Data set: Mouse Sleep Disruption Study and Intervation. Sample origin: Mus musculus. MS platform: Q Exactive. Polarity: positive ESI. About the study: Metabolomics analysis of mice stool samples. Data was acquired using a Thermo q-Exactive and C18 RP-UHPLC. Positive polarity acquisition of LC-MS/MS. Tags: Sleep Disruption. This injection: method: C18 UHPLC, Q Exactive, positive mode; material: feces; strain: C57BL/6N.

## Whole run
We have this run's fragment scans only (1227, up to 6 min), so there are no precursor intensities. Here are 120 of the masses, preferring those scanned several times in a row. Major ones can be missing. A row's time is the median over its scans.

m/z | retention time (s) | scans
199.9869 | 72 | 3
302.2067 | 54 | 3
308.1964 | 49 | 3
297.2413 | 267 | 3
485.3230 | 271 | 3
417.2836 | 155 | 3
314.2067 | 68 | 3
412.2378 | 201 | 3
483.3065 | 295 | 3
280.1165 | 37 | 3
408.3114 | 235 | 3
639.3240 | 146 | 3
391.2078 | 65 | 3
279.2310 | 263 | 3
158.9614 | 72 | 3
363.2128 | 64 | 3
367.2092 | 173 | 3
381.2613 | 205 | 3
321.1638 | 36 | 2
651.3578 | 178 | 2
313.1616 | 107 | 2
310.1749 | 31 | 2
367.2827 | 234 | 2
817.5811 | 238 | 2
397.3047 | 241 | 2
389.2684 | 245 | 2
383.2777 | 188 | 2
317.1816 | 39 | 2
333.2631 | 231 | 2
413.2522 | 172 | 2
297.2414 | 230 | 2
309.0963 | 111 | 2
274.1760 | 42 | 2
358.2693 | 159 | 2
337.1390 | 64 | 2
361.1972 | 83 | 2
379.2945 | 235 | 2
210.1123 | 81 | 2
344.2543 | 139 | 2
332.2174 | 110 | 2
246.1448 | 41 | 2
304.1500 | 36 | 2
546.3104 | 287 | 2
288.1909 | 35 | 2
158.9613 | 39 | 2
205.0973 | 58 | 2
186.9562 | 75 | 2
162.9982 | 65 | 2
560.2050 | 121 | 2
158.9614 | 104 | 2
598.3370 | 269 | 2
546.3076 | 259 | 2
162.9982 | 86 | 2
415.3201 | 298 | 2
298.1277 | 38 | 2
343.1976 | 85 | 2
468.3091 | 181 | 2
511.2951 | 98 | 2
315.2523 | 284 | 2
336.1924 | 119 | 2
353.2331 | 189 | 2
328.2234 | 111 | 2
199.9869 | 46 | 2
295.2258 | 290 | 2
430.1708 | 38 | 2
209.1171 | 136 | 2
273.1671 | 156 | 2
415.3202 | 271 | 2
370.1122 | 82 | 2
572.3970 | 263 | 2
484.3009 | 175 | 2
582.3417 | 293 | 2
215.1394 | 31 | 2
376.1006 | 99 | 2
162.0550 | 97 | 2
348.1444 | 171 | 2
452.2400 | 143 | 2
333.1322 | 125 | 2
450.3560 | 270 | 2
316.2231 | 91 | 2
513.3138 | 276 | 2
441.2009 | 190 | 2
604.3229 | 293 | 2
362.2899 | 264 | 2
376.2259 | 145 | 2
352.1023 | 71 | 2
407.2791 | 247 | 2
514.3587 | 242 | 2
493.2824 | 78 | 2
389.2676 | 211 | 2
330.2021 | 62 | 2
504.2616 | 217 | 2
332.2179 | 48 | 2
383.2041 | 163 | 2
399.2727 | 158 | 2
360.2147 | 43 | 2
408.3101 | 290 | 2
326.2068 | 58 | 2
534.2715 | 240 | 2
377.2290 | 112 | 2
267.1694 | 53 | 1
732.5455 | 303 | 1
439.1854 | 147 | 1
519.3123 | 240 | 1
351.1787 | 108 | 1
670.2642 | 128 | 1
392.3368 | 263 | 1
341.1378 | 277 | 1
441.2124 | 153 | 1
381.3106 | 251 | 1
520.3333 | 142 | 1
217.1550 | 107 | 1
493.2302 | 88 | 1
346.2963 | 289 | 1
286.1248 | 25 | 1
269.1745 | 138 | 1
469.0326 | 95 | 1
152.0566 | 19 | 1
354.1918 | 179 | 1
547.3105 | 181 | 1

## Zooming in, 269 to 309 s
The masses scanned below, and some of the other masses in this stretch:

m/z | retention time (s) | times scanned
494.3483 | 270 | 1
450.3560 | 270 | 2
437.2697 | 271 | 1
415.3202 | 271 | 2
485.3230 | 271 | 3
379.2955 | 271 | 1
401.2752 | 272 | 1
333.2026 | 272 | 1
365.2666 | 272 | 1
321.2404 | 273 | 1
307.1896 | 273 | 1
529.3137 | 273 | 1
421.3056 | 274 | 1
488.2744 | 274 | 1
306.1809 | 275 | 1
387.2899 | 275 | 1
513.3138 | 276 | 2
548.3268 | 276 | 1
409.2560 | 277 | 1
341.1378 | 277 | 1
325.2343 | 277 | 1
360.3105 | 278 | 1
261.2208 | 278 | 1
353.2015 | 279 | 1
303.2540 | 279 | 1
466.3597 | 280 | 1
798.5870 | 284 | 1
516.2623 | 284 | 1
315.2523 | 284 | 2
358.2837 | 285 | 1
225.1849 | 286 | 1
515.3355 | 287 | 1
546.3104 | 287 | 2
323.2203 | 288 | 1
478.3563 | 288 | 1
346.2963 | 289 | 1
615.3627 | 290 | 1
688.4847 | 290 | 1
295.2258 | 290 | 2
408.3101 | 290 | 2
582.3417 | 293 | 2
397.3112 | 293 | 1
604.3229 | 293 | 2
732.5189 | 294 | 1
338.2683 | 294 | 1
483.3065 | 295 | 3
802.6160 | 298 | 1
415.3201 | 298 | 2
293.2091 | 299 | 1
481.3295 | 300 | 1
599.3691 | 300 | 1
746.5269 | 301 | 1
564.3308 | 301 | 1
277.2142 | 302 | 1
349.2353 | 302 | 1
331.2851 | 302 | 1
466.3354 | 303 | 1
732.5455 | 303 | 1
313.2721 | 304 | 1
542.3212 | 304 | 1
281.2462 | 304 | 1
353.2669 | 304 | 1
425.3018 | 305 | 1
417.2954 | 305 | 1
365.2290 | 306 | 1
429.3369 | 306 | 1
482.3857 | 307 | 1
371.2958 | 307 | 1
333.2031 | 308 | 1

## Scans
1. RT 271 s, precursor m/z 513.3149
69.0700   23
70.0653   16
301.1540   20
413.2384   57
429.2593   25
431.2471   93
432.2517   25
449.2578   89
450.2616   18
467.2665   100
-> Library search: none. No formula scored well. Small ions: 70.0653 C4H8N+, 69.0700 C5H9+. Possible markers: 70.0653 (proline immonium).

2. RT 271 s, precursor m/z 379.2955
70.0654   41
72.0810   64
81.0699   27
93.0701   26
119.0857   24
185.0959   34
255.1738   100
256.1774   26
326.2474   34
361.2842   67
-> Ion C22H39N2O3+, likely [M+H]+ of C22H38N2O3; structure open. Estimated probability 0.87.
Peak formulas, by exact mass:
  70.0654 = C4H8N+
  72.0810 = C4H10N+
  81.0699 = C6H9+
  93.0701 = C7H9+
  119.0857 = C9H11+
  185.0959 = C13H13O+
  326.2474 = C22H32NO+
  361.2842 = C22H37N2O2+

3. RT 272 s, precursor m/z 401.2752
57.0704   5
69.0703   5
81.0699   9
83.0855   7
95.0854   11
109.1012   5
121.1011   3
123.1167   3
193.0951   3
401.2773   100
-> Comes out with scan 2, and the two masses fit one molecule, C22H38N2O3, as [M+H]+ there and [M+Na]+ here. So this ion is probably C22H38N2NaO3+.
Peak formulas, by exact mass:
  57.0704 = C4H9+
  69.0703 = C5H9+
  81.0699 = C6H9+
  83.0855 = C6H11+
  95.0854 = C7H11+
  109.1012 = C8H13+
  121.1011 = C9H13+
  123.1167 = C9H15+
  193.0951 = C8H14N2NaO2+
  401.2773 = C22H38N2NaO3+ precursor

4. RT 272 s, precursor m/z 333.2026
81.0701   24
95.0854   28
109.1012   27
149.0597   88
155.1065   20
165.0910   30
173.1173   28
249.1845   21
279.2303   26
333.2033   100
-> Ion C18H30NaO4+, likely [M+Na]+ of C18H30O4; structure open. Estimated probability 0.72.
Peak formulas, by exact mass:
  81.0701 = C6H9+
  95.0854 = C7H11+
  109.1012 = C8H13+
  149.0597 = C9H9O2+
  155.1065 = C9H15O2+
  165.0910 = C10H13O2+
  173.1173 = C9H17O3+
  249.1845 = C16H25O2+
  333.2033 = C18H30NaO4+ precursor

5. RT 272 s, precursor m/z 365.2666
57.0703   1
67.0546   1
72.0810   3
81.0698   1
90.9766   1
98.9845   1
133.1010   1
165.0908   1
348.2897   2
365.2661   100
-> Ion formula probably C22H37O4+. A better scan would help confirm this.

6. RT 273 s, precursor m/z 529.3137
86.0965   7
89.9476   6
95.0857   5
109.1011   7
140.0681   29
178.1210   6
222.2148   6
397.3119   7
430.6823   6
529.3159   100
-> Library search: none. No formula scored well. Small ions: 109.1011 C8H13+, 95.0857 C7H11+, 86.0965 C5H12N+. Possible markers: 86.0965 (leucine or isoleucine immonium).

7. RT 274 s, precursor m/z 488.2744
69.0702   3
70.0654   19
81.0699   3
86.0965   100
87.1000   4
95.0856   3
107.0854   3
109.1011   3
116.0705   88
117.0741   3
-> Ion formula probably C26H38N3O6+. Estimated probability 0.88. Likely class: Carboxylic acids and derivatives.
Peak formulas, by exact mass:
  70.0654 = C4H8N+
  86.0965 = C5H12N+
  116.0705 = C5H10NO2+

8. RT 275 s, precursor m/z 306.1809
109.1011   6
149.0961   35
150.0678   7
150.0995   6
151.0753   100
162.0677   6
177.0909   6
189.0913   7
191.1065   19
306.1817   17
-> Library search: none. Tentative formulas, best first: C16H24N3O3+ 0.89. If right, neutral C16H23N3O3, [M+H]+. Assuming C16H24N3O3+: assigned ions: 191.1065 C12H15O2+, 189.0913 C12H13O2+, 177.0909 C11H13O2+, 151.0753 C9H11O2+, 149.0961 C10H13O+, 109.1011 C8H13+.

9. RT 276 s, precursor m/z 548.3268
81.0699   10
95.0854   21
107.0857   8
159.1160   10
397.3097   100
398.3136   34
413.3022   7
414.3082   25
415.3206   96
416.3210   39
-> The ion is C27H50NO8S+.

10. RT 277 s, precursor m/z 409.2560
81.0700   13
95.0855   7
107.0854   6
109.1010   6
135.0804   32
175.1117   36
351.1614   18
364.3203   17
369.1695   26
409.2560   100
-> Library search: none. No formula scored well. Small ions: 109.1010 C8H13+, 107.0854 C8H11+, 95.0855 C7H11+, 81.0700 C6H9+.

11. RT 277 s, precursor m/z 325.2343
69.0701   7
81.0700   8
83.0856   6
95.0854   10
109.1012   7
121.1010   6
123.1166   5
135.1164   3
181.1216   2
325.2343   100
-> Ion formula probably C17H34NaO4+. Estimated probability 0.76.
Peak formulas, by exact mass:
  69.0701 = C5H9+
  81.0700 = C6H9+
  83.0856 = C6H11+
  95.0854 = C7H11+
  109.1012 = C8H13+
  121.1010 = C9H13+
  123.1166 = C9H15+
  135.1164 = C10H15+
  325.2343 = C17H34NaO4+ precursor

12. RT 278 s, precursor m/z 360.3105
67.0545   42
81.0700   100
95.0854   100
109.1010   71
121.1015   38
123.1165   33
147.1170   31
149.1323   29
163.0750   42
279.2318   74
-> Ion formula probably C20H42NO4+. Estimated probability 0.63.
Peak formulas, by exact mass:
  67.0545 = C5H7+
  81.0700 = C6H9+
  95.0854 = C7H11+
  109.1010 = C8H13+
  121.1015 = C9H13+
  123.1165 = C9H15+
  147.1170 = C11H15+
  149.1323 = C11H17+
  279.2318 = C18H31O2+

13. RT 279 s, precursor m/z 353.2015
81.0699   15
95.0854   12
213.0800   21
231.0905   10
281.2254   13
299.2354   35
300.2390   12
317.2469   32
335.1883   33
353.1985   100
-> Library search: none. No formula scored well. Small ions: 95.0854 C7H11+, 81.0699 C6H9+.

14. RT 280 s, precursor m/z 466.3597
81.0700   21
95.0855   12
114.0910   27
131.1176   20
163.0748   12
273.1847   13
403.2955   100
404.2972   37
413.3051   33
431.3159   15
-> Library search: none. No formula scored well. Small ions: 95.0855 C7H11+, 81.0700 C6H9+.

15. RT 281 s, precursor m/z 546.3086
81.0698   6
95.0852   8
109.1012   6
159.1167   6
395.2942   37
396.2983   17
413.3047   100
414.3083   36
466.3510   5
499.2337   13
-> Ion formula probably C27H48NO8S+. A better scan would help confirm this.

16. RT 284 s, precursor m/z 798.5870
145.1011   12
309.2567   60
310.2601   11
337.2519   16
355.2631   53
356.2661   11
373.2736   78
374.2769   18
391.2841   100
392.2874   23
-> Likely 12-Ketolithocholic acid, CC(CCC(=O)O)C1CCC2C3CCC4CC(O)CCC4(C)C3CC(=O)C12C or a close isomer (C24H38O4, [2M+NH4]+). Estimated probability 0.78. Likely class: Steroids and steroid derivatives. This ion alone may not settle the call.
Peak formulas, by exact mass:
  145.1011 = C11H13+
  309.2567 = C23H33+
  337.2519 = C24H33O+
  355.2631 = C24H35O2+
  373.2736 = C24H37O3+
  391.2841 = C24H39O4+

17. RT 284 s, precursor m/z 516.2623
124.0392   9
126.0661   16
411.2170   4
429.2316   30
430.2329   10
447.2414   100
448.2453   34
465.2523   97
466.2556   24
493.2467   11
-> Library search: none. Tentative formulas, best first: C25H42NO8S+ 0.19.

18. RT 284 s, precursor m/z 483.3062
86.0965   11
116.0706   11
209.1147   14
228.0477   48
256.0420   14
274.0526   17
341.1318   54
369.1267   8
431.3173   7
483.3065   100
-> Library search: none. No formula scored well. Small ions: 116.0706 C5H10NO2+, 86.0965 C5H12N+. Possible markers: 86.0965 (leucine or isoleucine immonium).

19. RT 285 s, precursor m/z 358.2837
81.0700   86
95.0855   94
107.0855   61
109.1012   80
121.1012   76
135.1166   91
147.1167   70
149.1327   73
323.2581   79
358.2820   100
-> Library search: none. Tentative formulas, best first: C22H36N3O+ 0.17. Small ions: 149.1327 C11H17+, 147.1167 C11H15+, 135.1166 C10H15+, 121.1012 C9H13+, 109.1012 C8H13+, 107.0855 C8H11+, 95.0855 C7H11+, 81.0700 C6H9+.

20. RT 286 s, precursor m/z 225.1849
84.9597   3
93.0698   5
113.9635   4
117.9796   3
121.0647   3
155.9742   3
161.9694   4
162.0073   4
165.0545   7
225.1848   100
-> Ion C14H25O2+, likely [M+H]+ of C14H24O2; structure open.

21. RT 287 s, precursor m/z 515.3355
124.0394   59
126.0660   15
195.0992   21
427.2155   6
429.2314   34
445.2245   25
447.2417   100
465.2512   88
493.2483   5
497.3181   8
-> The ion is C31H47O6+. A better scan would help confirm this. Some main peaks are unassigned, so the spectrum may be mixed.

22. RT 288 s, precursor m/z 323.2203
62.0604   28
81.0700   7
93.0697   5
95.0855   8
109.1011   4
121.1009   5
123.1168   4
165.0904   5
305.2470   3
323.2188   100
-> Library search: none. No formula scored well. Small ions: 123.1168 C9H15+, 121.1009 C9H13+, 109.1011 C8H13+, 95.0855 C7H11+, 93.0697 C7H9+, 81.0700 C6H9+, 62.0604 C2H8NO+.

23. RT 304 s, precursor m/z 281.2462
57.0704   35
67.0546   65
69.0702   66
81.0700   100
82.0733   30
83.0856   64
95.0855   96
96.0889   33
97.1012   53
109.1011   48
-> Tentative: FA 18:2 (C18H32O2, [M+H]+). Compound class: fatty acid.
Peak formulas, by exact mass:
  57.0704 = C4H9+
  67.0546 = C5H7+
  69.0702 = C5H9+
  81.0700 = C6H9+
  83.0856 = C6H11+
  95.0855 = C7H11+
  97.1012 = C7H13+
  109.1011 = C8H13+

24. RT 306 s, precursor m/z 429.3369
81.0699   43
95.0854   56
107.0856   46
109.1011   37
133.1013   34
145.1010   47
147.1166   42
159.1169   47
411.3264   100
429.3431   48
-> The ion is C28H45O3+. Estimated probability 1.00.
Peak formulas, by exact mass:
  81.0699 = C6H9+
  95.0854 = C7H11+
  107.0856 = C8H11+
  109.1011 = C8H13+
  133.1013 = C10H13+
  145.1010 = C11H13+
  147.1166 = C11H15+
  159.1169 = C12H15+
  411.3264 = C28H43O2+

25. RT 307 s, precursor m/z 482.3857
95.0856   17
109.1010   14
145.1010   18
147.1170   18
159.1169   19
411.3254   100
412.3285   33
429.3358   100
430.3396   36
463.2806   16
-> Ion C28H52NO5+, likely [M+NH4]+ of C28H48O5; structure open. Estimated probability 0.97. Likely class: Steroids and steroid derivatives.
Peak formulas, by exact mass:
  95.0856 = C7H11+
  109.1010 = C8H13+
  145.1010 = C11H13+
  147.1170 = C11H15+
  159.1169 = C12H15+
  411.3254 = C28H43O2+
  429.3358 = C28H45O3+
Chance of each structure for C28H48O5 [M+NH4]+:
  CC(CCC(C)C1CCC2C3C(O)CC4CC(O)CCC4(C)C3CC(O)C12C)C(C)C(=O)O: 0.05
  CCC1C(O)C2C3CCC(C(C)CC(C)C(=O)O)C3(C)C(O)CC2C2(C)CCC(O)CC12C: 0.04
  CCC1C2CC(O)CCC2(C)C2CC(O)C3(C)C(C(C)CC(C)C(=O)O)CCC3C2C1(C)O: 0.03
  something else: 0.88

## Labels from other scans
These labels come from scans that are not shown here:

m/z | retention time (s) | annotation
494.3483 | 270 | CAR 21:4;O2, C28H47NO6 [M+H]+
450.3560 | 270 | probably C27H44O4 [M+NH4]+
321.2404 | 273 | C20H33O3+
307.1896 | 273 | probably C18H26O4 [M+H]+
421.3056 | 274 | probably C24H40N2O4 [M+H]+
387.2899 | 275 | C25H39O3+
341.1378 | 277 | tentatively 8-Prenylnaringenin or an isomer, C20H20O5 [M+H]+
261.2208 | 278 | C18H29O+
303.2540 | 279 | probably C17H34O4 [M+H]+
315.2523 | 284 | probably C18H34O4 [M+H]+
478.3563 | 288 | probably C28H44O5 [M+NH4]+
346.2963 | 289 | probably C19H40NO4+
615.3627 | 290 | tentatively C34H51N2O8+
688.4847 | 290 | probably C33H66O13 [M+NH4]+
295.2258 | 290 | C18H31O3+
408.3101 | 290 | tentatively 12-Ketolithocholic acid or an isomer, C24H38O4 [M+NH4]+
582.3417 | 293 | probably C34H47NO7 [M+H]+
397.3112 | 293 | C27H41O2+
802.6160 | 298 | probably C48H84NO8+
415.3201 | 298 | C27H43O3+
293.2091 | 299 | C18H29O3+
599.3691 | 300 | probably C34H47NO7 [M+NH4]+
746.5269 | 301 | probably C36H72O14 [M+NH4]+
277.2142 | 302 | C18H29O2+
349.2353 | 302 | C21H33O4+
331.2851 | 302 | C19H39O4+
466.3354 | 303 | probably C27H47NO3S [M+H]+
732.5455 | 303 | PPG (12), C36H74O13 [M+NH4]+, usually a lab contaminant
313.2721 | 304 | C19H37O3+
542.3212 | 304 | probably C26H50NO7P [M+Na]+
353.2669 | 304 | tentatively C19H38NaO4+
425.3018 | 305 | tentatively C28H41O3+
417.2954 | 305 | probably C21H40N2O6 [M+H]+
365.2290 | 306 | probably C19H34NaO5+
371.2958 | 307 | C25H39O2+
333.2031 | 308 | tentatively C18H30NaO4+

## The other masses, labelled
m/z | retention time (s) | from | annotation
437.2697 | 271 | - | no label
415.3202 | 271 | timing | probably [M+H-H2O]+ of the molecule that gives 450.3560 (C27H44O4)
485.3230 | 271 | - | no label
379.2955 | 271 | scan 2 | probably C22H38N2O3 [M+H]+
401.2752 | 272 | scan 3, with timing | probably [M+Na]+ of the molecule that gives 379.2955 (C22H38N2O3)
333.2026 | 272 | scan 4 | probably C18H30O4 [M+Na]+
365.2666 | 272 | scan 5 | tentatively C22H37O4+
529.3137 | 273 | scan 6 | no label
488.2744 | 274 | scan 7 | tentatively C26H38N3O6+
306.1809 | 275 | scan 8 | no label
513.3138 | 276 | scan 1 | no label
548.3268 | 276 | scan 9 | probably C27H50NO8S+
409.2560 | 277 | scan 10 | no label
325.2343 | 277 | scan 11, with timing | probably [M+Na]+ of the molecule that gives 303.2540 (C17H34O4)
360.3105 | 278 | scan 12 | tentatively C20H42NO4+
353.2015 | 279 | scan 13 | no label
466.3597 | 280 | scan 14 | no label
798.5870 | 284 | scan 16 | likely 12-Ketolithocholic acid or an isomer, C24H38O4 [2M+NH4]+
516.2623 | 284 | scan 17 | no label
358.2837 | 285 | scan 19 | no label
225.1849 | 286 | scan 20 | probably C14H24O2 [M+H]+
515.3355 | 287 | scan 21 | probably C31H47O6+ (the spectrum may be mixed)
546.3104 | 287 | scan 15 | tentatively C27H48NO8S+
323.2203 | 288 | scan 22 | no label
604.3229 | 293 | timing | probably [M+Na]+ of the molecule that gives 582.3417 (C34H47NO7)
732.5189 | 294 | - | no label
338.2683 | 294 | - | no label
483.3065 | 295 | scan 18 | no label
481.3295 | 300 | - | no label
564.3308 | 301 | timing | probably [M+H-H2O]+ of the molecule that gives 599.3691 (C34H47NO7)
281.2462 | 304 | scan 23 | tentatively FA 18:2 or an isomer, C18H32O2 [M+H]+
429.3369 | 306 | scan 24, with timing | probably [M+H-2H2O]+ of the molecule that gives 482.3857 (C28H48O5)
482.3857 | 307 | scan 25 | probably C28H48O5 [M+NH4]+

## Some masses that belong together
- At 270 s, 2 masses probably come from one molecule, C27H44O4: 450.3560 [M+NH4]+ and 415.3202 [M+H-H2O]+.
- At 271 s, 2 masses probably come from one molecule, C22H38N2O3: 379.2955 [M+H]+ and 401.2752 [M+Na]+.
- At 279 s, 2 masses probably come from one molecule, C17H34O4: 303.2540 [M+H]+ and 325.2343 [M+Na]+.
- At 293 s, 2 masses probably come from one molecule, C34H47NO7: 582.3417 [M+H]+ and 604.3229 [M+Na]+.
- At 300 s, 2 masses probably come from one molecule, C34H47NO7: 599.3691 [M+NH4]+ and 564.3308 [M+H-H2O]+.
- At 307 s, 2 masses probably come from one molecule, C28H48O5: 482.3857 [M+NH4]+ and 429.3369 [M+H-2H2O]+.